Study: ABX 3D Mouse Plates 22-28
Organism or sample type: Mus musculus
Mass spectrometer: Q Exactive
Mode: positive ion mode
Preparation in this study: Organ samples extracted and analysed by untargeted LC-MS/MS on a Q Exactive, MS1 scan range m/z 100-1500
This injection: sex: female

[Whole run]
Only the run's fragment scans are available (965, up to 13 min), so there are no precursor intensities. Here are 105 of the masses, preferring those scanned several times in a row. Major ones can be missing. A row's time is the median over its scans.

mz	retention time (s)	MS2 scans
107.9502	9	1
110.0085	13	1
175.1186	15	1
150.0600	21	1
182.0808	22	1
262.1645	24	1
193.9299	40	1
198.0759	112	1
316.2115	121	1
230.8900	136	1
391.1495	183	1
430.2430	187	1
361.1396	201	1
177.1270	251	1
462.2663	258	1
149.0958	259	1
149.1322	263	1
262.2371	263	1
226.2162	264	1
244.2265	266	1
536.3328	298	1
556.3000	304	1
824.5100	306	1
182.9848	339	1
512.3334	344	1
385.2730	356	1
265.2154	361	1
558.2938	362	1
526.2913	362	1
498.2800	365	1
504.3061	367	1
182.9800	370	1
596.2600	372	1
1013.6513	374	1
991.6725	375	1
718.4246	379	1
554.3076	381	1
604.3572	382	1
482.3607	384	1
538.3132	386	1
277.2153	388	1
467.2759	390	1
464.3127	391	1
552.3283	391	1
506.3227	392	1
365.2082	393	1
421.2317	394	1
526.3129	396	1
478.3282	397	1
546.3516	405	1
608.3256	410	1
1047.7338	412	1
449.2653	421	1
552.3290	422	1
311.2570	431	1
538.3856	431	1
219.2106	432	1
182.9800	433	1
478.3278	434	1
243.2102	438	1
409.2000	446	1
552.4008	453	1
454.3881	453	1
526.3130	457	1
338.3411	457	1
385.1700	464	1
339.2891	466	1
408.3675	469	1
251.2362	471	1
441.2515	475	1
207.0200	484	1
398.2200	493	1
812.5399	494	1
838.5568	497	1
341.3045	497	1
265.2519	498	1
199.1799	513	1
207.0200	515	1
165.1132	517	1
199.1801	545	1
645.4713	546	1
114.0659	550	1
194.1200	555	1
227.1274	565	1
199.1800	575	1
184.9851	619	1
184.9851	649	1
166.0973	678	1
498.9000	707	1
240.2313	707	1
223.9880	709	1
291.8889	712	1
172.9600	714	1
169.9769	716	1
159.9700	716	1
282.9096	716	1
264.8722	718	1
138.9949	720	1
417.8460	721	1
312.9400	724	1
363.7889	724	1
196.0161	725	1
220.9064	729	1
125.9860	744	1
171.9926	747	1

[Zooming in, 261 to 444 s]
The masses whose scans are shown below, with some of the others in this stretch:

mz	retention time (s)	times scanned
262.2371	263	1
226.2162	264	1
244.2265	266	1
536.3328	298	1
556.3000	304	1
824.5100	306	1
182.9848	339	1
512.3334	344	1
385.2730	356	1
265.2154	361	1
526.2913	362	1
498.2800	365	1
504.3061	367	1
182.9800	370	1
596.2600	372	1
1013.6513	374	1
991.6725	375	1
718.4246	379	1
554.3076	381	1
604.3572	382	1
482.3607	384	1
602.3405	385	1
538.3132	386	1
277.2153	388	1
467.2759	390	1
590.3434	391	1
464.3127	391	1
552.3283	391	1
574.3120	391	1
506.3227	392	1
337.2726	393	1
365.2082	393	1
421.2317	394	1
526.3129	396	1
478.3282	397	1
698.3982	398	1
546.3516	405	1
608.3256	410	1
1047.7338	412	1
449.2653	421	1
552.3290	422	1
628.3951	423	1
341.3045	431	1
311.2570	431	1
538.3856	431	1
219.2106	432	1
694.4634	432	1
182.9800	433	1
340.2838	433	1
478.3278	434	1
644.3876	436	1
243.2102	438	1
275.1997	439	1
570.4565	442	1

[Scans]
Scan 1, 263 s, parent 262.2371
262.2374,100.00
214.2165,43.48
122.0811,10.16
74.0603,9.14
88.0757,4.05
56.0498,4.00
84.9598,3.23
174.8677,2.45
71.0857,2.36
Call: Ion formula C14H32NO3+; adduct and structure open. (p = 0.98).
Peak assignments:
  m/z 56.0498 C3H6N+
  m/z 71.0857 C5H11+
  m/z 74.0603 C3H8NO+
  m/z 88.0757 C4H10NO+
  m/z 122.0811 C4H12NO3+
  m/z 214.2165 C13H28NO+
  m/z 262.2374 C14H32NO3+ precursor

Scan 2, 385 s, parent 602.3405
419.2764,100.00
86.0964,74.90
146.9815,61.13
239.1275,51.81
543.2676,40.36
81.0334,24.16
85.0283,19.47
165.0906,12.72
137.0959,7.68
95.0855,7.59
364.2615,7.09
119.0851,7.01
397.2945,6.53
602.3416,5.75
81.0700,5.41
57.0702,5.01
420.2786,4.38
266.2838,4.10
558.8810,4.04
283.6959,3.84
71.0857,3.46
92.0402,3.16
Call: Lipid PC 20:1;O (C28H54NO9P, [M+Na]+); chains and positions are not fixed. (p = 0.92).
Peak assignments:
  m/z 57.0702 C4H9+
  m/z 81.0334 C5H5O+
  m/z 81.0700 C6H9+
  m/z 85.0283 C4H5O2+
  m/z 86.0964 C5H12N+
  m/z 95.0855 C7H11+
  m/z 119.0851 C9H11+
  m/z 137.0959 C9H13O+
  m/z 146.9815 C2H5NaO4P+
  m/z 165.0906 C10H13O2+
  m/z 239.1275 C13H19O4+
  m/z 266.2838 C18H36N+
  m/z 364.2615 C18H39NO4P+
  m/z 397.2945 C23H41O5+
  m/z 419.2764 C23H40NaO5+
  m/z 543.2676 C25H45NaO9P+
  m/z 602.3416 C28H54NNaO9P+ precursor

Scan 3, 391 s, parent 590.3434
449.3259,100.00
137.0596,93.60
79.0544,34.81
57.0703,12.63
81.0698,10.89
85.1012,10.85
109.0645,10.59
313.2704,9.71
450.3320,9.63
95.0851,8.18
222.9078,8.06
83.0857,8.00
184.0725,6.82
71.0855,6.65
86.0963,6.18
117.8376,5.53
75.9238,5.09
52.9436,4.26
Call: Ion formula C29H53NO9P+; adduct and structure open. (p = 0.98). Class: Glycerophospholipids.
Peak assignments:
  m/z 57.0703 C4H9+
  m/z 71.0855 C5H11+
  m/z 79.0544 C6H7+
  m/z 81.0698 C6H9+
  m/z 83.0857 C6H11+
  m/z 85.1012 C6H13+
  m/z 86.0963 C5H12N+
  m/z 95.0851 C7H11+
  m/z 109.0645 C7H9O+
  m/z 137.0596 C8H9O2+
  m/z 184.0725 C5H15NO4P+
  m/z 449.3259 C27H45O5+

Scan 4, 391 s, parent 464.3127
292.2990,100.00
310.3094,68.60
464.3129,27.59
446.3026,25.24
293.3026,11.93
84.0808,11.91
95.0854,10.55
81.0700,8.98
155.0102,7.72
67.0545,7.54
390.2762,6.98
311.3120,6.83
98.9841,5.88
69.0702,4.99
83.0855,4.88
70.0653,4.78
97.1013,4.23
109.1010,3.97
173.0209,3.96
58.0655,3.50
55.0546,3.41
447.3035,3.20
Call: Ion C23H47NO6P+, likely [M+H]+ of C23H46NO6P; structure open. (p = 0.98). Class: Glycerophospholipids.
Candidates for C23H46NO6P [M+H]+, with the chance of each:
  CCCCCC=CCC=CCCCCCCCCNCCOP(=O)(O)OCC(O)CO (in silico) (0.13)
  not listed (0.87)
Peak assignments:
  m/z 67.0545 C5H7+
  m/z 69.0702 C5H9+
  m/z 70.0653 C4H8N+
  m/z 81.0700 C6H9+
  m/z 83.0855 C6H11+
  m/z 84.0808 C5H10N+
  m/z 95.0854 C7H11+
  m/z 97.1013 C7H13+
  m/z 98.9841 H4O4P+
  m/z 155.0102 C3H8O5P+
  m/z 292.2990 C20H38N+
  m/z 310.3094 C20H40NO+
  m/z 390.2762 C20H41NO4P+
  m/z 446.3026 C23H45NO5P+
  m/z 464.3129 C23H47NO6P+ precursor

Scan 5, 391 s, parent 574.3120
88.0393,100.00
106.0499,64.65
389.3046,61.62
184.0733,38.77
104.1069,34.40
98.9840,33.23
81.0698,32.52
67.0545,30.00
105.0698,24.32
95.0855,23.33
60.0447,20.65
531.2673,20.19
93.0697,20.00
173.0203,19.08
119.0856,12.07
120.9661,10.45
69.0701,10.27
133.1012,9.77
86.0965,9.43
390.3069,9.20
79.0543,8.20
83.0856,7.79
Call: Ion formula C28H49NO9P+; adduct and structure open. (p = 0.99). Class: Glycerophospholipids.
Peak assignments:
  m/z 60.0447 C2H6NO+
  m/z 67.0545 C5H7+
  m/z 69.0701 C5H9+
  m/z 79.0543 C6H7+
  m/z 81.0698 C6H9+
  m/z 83.0856 C6H11+
  m/z 86.0965 C5H12N+
  m/z 88.0393 C3H6NO2+
  m/z 93.0697 C7H9+
  m/z 95.0855 C7H11+
  m/z 98.9840 H4O4P+
  m/z 104.1069 C5H14NO+
  m/z 105.0698 C8H9+
  m/z 106.0499 C3H8NO3+
  m/z 119.0856 C9H11+
  m/z 133.1012 C10H13+
  m/z 173.0203 C3H10O6P+
  m/z 184.0733 C5H15NO4P+
  m/z 389.3046 C25H41O3+

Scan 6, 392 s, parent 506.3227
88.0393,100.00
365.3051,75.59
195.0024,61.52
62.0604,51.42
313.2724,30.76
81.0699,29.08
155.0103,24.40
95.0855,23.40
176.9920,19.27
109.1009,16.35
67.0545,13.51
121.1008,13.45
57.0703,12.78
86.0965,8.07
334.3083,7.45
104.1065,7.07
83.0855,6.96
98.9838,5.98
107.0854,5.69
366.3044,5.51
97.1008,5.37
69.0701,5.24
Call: Level 3: LPE 20:2 | C25H48NO7P | [M+H]+.
Peak assignments:
  m/z 57.0703 C4H9+
  m/z 62.0604 C2H8NO+
  m/z 67.0545 C5H7+
  m/z 69.0701 C5H9+
  m/z 81.0699 C6H9+
  m/z 83.0855 C6H11+
  m/z 88.0393 C3H6NO2+
  m/z 95.0855 C7H11+
  m/z 97.1008 C7H13+
  m/z 98.9838 H4O4P+
  m/z 107.0854 C8H11+
  m/z 109.1009 C8H13+
  m/z 121.1008 C9H13+
  m/z 155.0103 C3H8O5P+
  m/z 313.2724 C19H37O3+
  m/z 365.3051 C23H41O3+

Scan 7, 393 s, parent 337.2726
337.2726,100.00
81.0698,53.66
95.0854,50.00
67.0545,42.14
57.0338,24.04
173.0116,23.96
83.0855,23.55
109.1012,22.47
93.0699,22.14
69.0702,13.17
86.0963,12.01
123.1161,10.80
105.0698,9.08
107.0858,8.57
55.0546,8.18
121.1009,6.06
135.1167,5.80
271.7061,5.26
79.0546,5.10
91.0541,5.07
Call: Formula only (level 4): ion C21H37O3+; adduct uncertain.
Peak assignments:
  m/z 55.0546 C4H7+
  m/z 57.0338 C3H5O+
  m/z 67.0545 C5H7+
  m/z 69.0702 C5H9+
  m/z 79.0546 C6H7+
  m/z 81.0698 C6H9+
  m/z 83.0855 C6H11+
  m/z 91.0541 C7H7+
  m/z 93.0699 C7H9+
  m/z 95.0854 C7H11+
  m/z 105.0698 C8H9+
  m/z 107.0858 C8H11+
  m/z 109.1012 C8H13+
  m/z 121.1009 C9H13+
  m/z 123.1161 C9H15+
  m/z 135.1167 C10H15+
  m/z 337.2726 C21H37O3+ precursor

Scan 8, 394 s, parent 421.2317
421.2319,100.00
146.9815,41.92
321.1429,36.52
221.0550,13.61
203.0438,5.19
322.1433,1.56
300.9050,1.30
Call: Ion C18H39NaO7P+, likely [M+Na]+ of C18H39O7P; structure open. (p = 1.00). Class: Organic phosphoric acids and derivatives.
Candidates for C18H39O7P [M+Na]+, with the chance of each:
  Tri(butoxyethyl)phosphate, CCCCOCCOP(=O)(OCCOCCCC)OCCOCCCC (0.17)
  not listed (0.83)
Peak assignments:
  m/z 146.9815 C2H5NaO4P+
  m/z 203.0438 C6H13NaO4P+
  m/z 221.0550 C6H15NaO5P+
  m/z 321.1429 C12H27NaO6P+
  m/z 421.2319 C18H39NaO7P+ precursor

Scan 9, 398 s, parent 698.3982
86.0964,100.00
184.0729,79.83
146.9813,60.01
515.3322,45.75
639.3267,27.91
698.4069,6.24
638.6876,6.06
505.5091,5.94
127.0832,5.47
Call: Ion C34H62NNaO10P+, likely [M+Na]+ of C34H62NO10P; structure open. (p = 0.95). Class: Glycerophospholipids.
Peak assignments:
  m/z 86.0964 C5H12N+
  m/z 146.9813 C2H5NaO4P+
  m/z 639.3267 C31H53NaO10P+
  m/z 698.4069 C34H62NNaO10P+ precursor

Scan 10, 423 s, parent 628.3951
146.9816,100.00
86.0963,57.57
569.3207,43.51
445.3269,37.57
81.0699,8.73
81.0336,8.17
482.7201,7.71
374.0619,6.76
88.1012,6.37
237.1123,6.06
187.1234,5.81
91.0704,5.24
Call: Ion C31H60NNaO8P+, likely [M+Na]+ of C31H60NO8P; structure open. (p = 0.96).
Peak assignments:
  m/z 81.0336 C5H5O+
  m/z 81.0699 C6H9+
  m/z 86.0963 C5H12N+
  m/z 146.9816 C2H5NaO4P+
  m/z 237.1123 C13H17O4+
  m/z 445.3269 C26H46NaO4+
  m/z 569.3207 C28H51NaO8P+

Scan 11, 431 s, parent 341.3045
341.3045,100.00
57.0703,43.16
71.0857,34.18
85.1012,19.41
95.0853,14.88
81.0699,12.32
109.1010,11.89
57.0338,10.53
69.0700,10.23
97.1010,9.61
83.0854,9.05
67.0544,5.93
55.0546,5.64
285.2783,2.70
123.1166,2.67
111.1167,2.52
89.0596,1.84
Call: Ion formula C21H41O3+; adduct and structure open. (p = 1.00).
Peak assignments:
  m/z 55.0546 C4H7+
  m/z 57.0338 C3H5O+
  m/z 57.0703 C4H9+
  m/z 67.0544 C5H7+
  m/z 69.0700 C5H9+
  m/z 71.0857 C5H11+
  m/z 81.0699 C6H9+
  m/z 83.0854 C6H11+
  m/z 85.1012 C6H13+
  m/z 95.0853 C7H11+
  m/z 97.1010 C7H13+
  m/z 109.1010 C8H13+
  m/z 111.1167 C8H15+
  m/z 123.1166 C9H15+
  m/z 285.2783 C18H37O2+
  m/z 341.3045 C21H41O3+ precursor

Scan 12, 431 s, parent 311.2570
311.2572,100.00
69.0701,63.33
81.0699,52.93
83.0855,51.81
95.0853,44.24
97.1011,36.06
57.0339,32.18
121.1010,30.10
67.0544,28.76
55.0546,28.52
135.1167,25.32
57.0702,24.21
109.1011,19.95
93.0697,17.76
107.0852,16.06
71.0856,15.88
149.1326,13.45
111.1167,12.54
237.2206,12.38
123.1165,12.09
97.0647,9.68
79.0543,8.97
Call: Ion formula C19H35O3+; adduct and structure open. (p = 1.00). Class: Glycerolipids.
Peak assignments:
  m/z 55.0546 C4H7+
  m/z 57.0339 C3H5O+
  m/z 57.0702 C4H9+
  m/z 67.0544 C5H7+
  m/z 69.0701 C5H9+
  m/z 71.0856 C5H11+
  m/z 79.0543 C6H7+
  m/z 81.0699 C6H9+
  m/z 83.0855 C6H11+
  m/z 93.0697 C7H9+
  m/z 95.0853 C7H11+
  m/z 97.0647 C6H9O+
  m/z 97.1011 C7H13+
  m/z 107.0852 C8H11+
  m/z 109.1011 C8H13+
  m/z 111.1167 C8H15+
  m/z 121.1010 C9H13+
  m/z 123.1165 C9H15+
  m/z 135.1167 C10H15+
  m/z 149.1326 C11H17+
  m/z 237.2206 C16H29O+
  m/z 311.2572 C19H35O3+ precursor

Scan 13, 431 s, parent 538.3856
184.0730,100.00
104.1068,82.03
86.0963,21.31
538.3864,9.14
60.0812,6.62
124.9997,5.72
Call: [M+H]+ of LPC 19:0, C27H56NO7P (rule-based lipid annotation). Branching and the place of the chain on the backbone are not determined.
Peak assignments:
  m/z 60.0812 C3H10N+
  m/z 86.0963 C5H12N+
  m/z 104.1068 C5H14NO+
  m/z 124.9997 C2H6O4P+
  m/z 184.0730 C5H15NO4P+
  m/z 538.3864 C27H57NO7P+ precursor

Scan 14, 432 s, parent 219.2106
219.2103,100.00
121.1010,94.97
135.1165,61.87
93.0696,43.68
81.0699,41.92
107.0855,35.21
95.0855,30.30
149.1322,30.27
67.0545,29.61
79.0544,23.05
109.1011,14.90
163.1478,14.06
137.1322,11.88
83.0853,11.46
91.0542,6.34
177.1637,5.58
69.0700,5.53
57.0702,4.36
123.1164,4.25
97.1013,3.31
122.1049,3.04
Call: Ion formula C16H27+; adduct and structure open. (p = 1.00).
Peak assignments:
  m/z 57.0702 C4H9+
  m/z 67.0545 C5H7+
  m/z 69.0700 C5H9+
  m/z 79.0544 C6H7+
  m/z 81.0699 C6H9+
  m/z 83.0853 C6H11+
  m/z 91.0542 C7H7+
  m/z 93.0696 C7H9+
  m/z 95.0855 C7H11+
  m/z 107.0855 C8H11+
  m/z 109.1011 C8H13+
  m/z 121.1010 C9H13+
  m/z 123.1164 C9H15+
  m/z 135.1165 C10H15+
  m/z 137.1322 C10H17+
  m/z 149.1322 C11H17+
  m/z 163.1478 C12H19+
  m/z 177.1637 C13H21+
  m/z 219.2103 C16H27+ precursor

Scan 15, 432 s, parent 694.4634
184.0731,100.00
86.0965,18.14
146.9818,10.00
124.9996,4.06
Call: Lipid PC 27:1;O2 (C35H69NO10P, [M]+); chains and positions are not fixed. (p = 0.92).
Peak assignments:
  m/z 86.0965 C5H12N+
  m/z 124.9996 C2H6O4P+
  m/z 184.0731 C5H15NO4P+

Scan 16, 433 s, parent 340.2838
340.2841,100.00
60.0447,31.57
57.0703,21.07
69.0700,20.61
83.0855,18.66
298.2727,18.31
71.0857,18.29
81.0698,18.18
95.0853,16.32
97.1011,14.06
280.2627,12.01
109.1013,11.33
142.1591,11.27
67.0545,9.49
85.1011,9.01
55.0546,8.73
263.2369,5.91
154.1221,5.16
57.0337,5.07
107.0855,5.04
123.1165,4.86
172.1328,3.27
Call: Ion formula C20H38NO3+; adduct and structure open. (p = 0.99).
Peak assignments:
  m/z 55.0546 C4H7+
  m/z 57.0337 C3H5O+
  m/z 57.0703 C4H9+
  m/z 60.0447 C2H6NO+
  m/z 67.0545 C5H7+
  m/z 69.0700 C5H9+
  m/z 71.0857 C5H11+
  m/z 81.0698 C6H9+
  m/z 83.0855 C6H11+
  m/z 85.1011 C6H13+
  m/z 95.0853 C7H11+
  m/z 97.1011 C7H13+
  m/z 107.0855 C8H11+
  m/z 109.1013 C8H13+
  m/z 123.1165 C9H15+
  m/z 142.1591 C9H20N+
  m/z 154.1221 C9H16NO+
  m/z 172.1328 C9H18NO2+
  m/z 263.2369 C18H31O+
  m/z 280.2627 C18H34NO+
  m/z 298.2727 C18H36NO2+
  m/z 340.2841 C20H38NO3+ precursor

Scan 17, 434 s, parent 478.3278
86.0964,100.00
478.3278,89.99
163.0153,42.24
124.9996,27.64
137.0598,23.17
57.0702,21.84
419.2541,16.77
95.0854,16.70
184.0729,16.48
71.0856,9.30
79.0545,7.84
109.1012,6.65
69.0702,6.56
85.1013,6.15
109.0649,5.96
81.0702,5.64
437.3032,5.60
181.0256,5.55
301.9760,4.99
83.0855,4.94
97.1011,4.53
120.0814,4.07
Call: Ion formula C24H49NO6P+; adduct and structure open. (p = 1.00). Class: Glycerophospholipids.
Peak assignments:
  m/z 57.0702 C4H9+
  m/z 69.0702 C5H9+
  m/z 71.0856 C5H11+
  m/z 79.0545 C6H7+
  m/z 81.0702 C6H9+
  m/z 83.0855 C6H11+
  m/z 85.1013 C6H13+
  m/z 86.0964 C5H12N+
  m/z 95.0854 C7H11+
  m/z 97.1011 C7H13+
  m/z 109.0649 C7H9O+
  m/z 109.1012 C8H13+
  m/z 120.0814 C8H10N+
  m/z 124.9996 C2H6O4P+
  m/z 137.0598 C8H9O2+
  m/z 163.0153 C5H8O4P+
  m/z 181.0256 C5H10O5P+
  m/z 184.0729 C5H15NO4P+
  m/z 419.2541 C21H40O6P+
  m/z 437.3032 C22H46O6P+
  m/z 478.3278 C24H49NO6P+ precursor

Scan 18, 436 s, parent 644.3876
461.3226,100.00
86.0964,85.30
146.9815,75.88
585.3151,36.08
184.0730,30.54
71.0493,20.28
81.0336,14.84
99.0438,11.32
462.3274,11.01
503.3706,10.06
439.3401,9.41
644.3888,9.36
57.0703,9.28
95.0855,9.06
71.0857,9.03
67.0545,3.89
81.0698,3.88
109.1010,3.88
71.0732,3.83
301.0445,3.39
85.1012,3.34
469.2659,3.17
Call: Ion formula C31H60NNaO9P+; adduct and structure open. (p = 1.00). Class: Glycerophospholipids.
Peak assignments:
  m/z 57.0703 C4H9+
  m/z 71.0493 C4H7O+
  m/z 71.0857 C5H11+
  m/z 81.0336 C5H5O+
  m/z 86.0964 C5H12N+
  m/z 95.0855 C7H11+
  m/z 99.0438 C5H7O2+
  m/z 146.9815 C2H5NaO4P+
  m/z 461.3226 C26H46NaO5+
  m/z 503.3706 C29H52NaO5+
  m/z 585.3151 C28H51NaO9P+
  m/z 644.3888 C31H60NNaO9P+ precursor

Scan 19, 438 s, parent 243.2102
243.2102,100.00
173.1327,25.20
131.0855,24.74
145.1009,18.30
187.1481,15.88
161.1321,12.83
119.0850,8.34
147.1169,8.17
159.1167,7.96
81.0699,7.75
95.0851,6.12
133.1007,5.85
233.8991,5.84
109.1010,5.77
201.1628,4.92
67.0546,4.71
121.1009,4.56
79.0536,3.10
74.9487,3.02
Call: Ion formula C18H27+; adduct and structure open. (p = 1.00).
Candidates for C18H28O [M+H-H2O]+, with the chance of each:
  CCC=CCC=CCC=CC=CC(O)CC=CCC (in silico) (0.04)
  CCC=CCC=CC=CC(O)CC=CCC=CCC (in silico) (0.03)
  CCC=CCC=CCC=CCC=CC=CC(O)CC (in silico) (0.03)
  not listed (0.90)
Peak assignments:
  m/z 67.0546 C5H7+
  m/z 79.0536 C6H7+
  m/z 81.0699 C6H9+
  m/z 95.0851 C7H11+
  m/z 109.1010 C8H13+
  m/z 119.0850 C9H11+
  m/z 121.1009 C9H13+
  m/z 131.0855 C10H11+
  m/z 133.1007 C10H13+
  m/z 145.1009 C11H13+
  m/z 147.1169 C11H15+
  m/z 159.1167 C12H15+
  m/z 161.1321 C12H17+
  m/z 173.1327 C13H17+
  m/z 187.1481 C14H19+
  m/z 201.1628 C15H21+
  m/z 243.2102 C18H27+ precursor

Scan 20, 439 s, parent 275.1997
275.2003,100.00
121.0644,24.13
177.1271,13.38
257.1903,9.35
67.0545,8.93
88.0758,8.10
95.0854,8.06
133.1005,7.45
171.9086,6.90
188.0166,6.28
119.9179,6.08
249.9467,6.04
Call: Ion formula C18H27O2+; adduct and structure open. (p = 0.97).
Candidates for C18H26O2 [M+H]+, with the chance of each:
  COc1ccc2c(c1)C1(C)CCCC(C)(CO)C1CC2 (0.38)
  Cc1cc2c(cc1O)CC1(O)CCCC(C)(C)C1CC2 (0.23)
  COc1ccc2c(c1)CCC(C1CCC(O)C1(C)C)C2 (0.05)
  not listed (0.34)
Peak assignments:
  m/z 67.0545 C5H7+
  m/z 95.0854 C7H11+
  m/z 121.0644 C8H9O+
  m/z 133.1005 C10H13+
  m/z 177.1271 C12H17O+
  m/z 257.1903 C18H25O+
  m/z 275.2003 C18H27O2+ precursor

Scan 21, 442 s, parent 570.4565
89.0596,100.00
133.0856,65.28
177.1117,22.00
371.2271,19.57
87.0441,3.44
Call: Ion C29H64NO9+, likely [M+NH4]+ of C29H60O9; structure open. (p = 0.96).
Candidates for C29H60O9 [M+NH4]+, with the chance of each:
  CCCCCCCCCCCC(C)OCCOCCOCCOCCOCCOCCOCCOCCO (0.26)
  CCCCCCCCCCCCCOCCOCCOCCOCCOCCOCCOCCOCCO (0.14)
  CCCCCCCCCCC(CC)OCCOCCOCCOCCOCCOCCOCCOCCO (in silico) (0.04)
  CCCCCCC(CCCCCC)OCCOCCOCCOCCOCCOCCOCCOCCO (in silico) (0.03)
  not listed (0.53)
Peak assignments:
  m/z 89.0596 C4H9O2+
  m/z 133.0856 C6H13O3+
  m/z 177.1117 C8H17O4+
  m/z 371.2271 C16H35O9+

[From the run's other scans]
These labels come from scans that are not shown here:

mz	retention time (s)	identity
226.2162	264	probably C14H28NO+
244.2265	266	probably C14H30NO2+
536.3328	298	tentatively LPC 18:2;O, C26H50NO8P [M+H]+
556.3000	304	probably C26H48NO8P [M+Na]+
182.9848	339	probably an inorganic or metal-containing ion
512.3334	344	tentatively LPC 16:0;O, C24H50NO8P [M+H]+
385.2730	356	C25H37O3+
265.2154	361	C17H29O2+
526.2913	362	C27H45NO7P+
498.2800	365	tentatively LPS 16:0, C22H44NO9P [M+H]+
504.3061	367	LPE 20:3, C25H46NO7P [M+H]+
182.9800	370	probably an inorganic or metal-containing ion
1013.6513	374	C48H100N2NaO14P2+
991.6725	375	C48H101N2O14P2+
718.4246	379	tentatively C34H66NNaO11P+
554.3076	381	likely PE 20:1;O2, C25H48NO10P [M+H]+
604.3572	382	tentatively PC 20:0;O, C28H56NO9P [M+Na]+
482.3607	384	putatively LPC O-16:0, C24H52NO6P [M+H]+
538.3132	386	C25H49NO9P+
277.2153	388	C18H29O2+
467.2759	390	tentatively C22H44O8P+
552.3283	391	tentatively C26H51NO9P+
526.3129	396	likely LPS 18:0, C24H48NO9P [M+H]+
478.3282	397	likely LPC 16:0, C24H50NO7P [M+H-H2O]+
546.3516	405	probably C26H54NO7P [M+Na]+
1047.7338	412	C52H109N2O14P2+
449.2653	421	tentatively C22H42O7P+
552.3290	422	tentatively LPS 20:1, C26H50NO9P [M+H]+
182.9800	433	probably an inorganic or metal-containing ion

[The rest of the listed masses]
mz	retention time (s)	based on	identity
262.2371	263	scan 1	C14H32NO3+
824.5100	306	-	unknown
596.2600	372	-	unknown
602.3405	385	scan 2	PC 20:1;O, C28H54NO9P [M+Na]+
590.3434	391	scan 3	C29H53NO9P+
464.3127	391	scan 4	probably C23H46NO6P [M+H]+
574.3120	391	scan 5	C28H49NO9P+
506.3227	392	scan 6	LPE 20:2, C25H48NO7P [M+H]+
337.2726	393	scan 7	C21H37O3+
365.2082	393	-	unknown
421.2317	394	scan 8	probably C18H39O7P [M+Na]+
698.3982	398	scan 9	probably C34H62NO10P [M+Na]+
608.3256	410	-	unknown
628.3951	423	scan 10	probably C31H60NO8P [M+Na]+
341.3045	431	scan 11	C21H41O3+
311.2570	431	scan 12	C19H35O3+
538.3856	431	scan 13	LPC 19:0, C27H56NO7P [M+H]+
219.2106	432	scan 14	C16H27+
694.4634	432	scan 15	PC 27:1;O2, C35H69NO10P [M]+
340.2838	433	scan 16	C20H38NO3+
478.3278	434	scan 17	C24H49NO6P+
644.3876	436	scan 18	C31H60NNaO9P+
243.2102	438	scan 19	C18H27+
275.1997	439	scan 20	C18H27O2+
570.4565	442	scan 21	probably C29H60O9 [M+NH4]+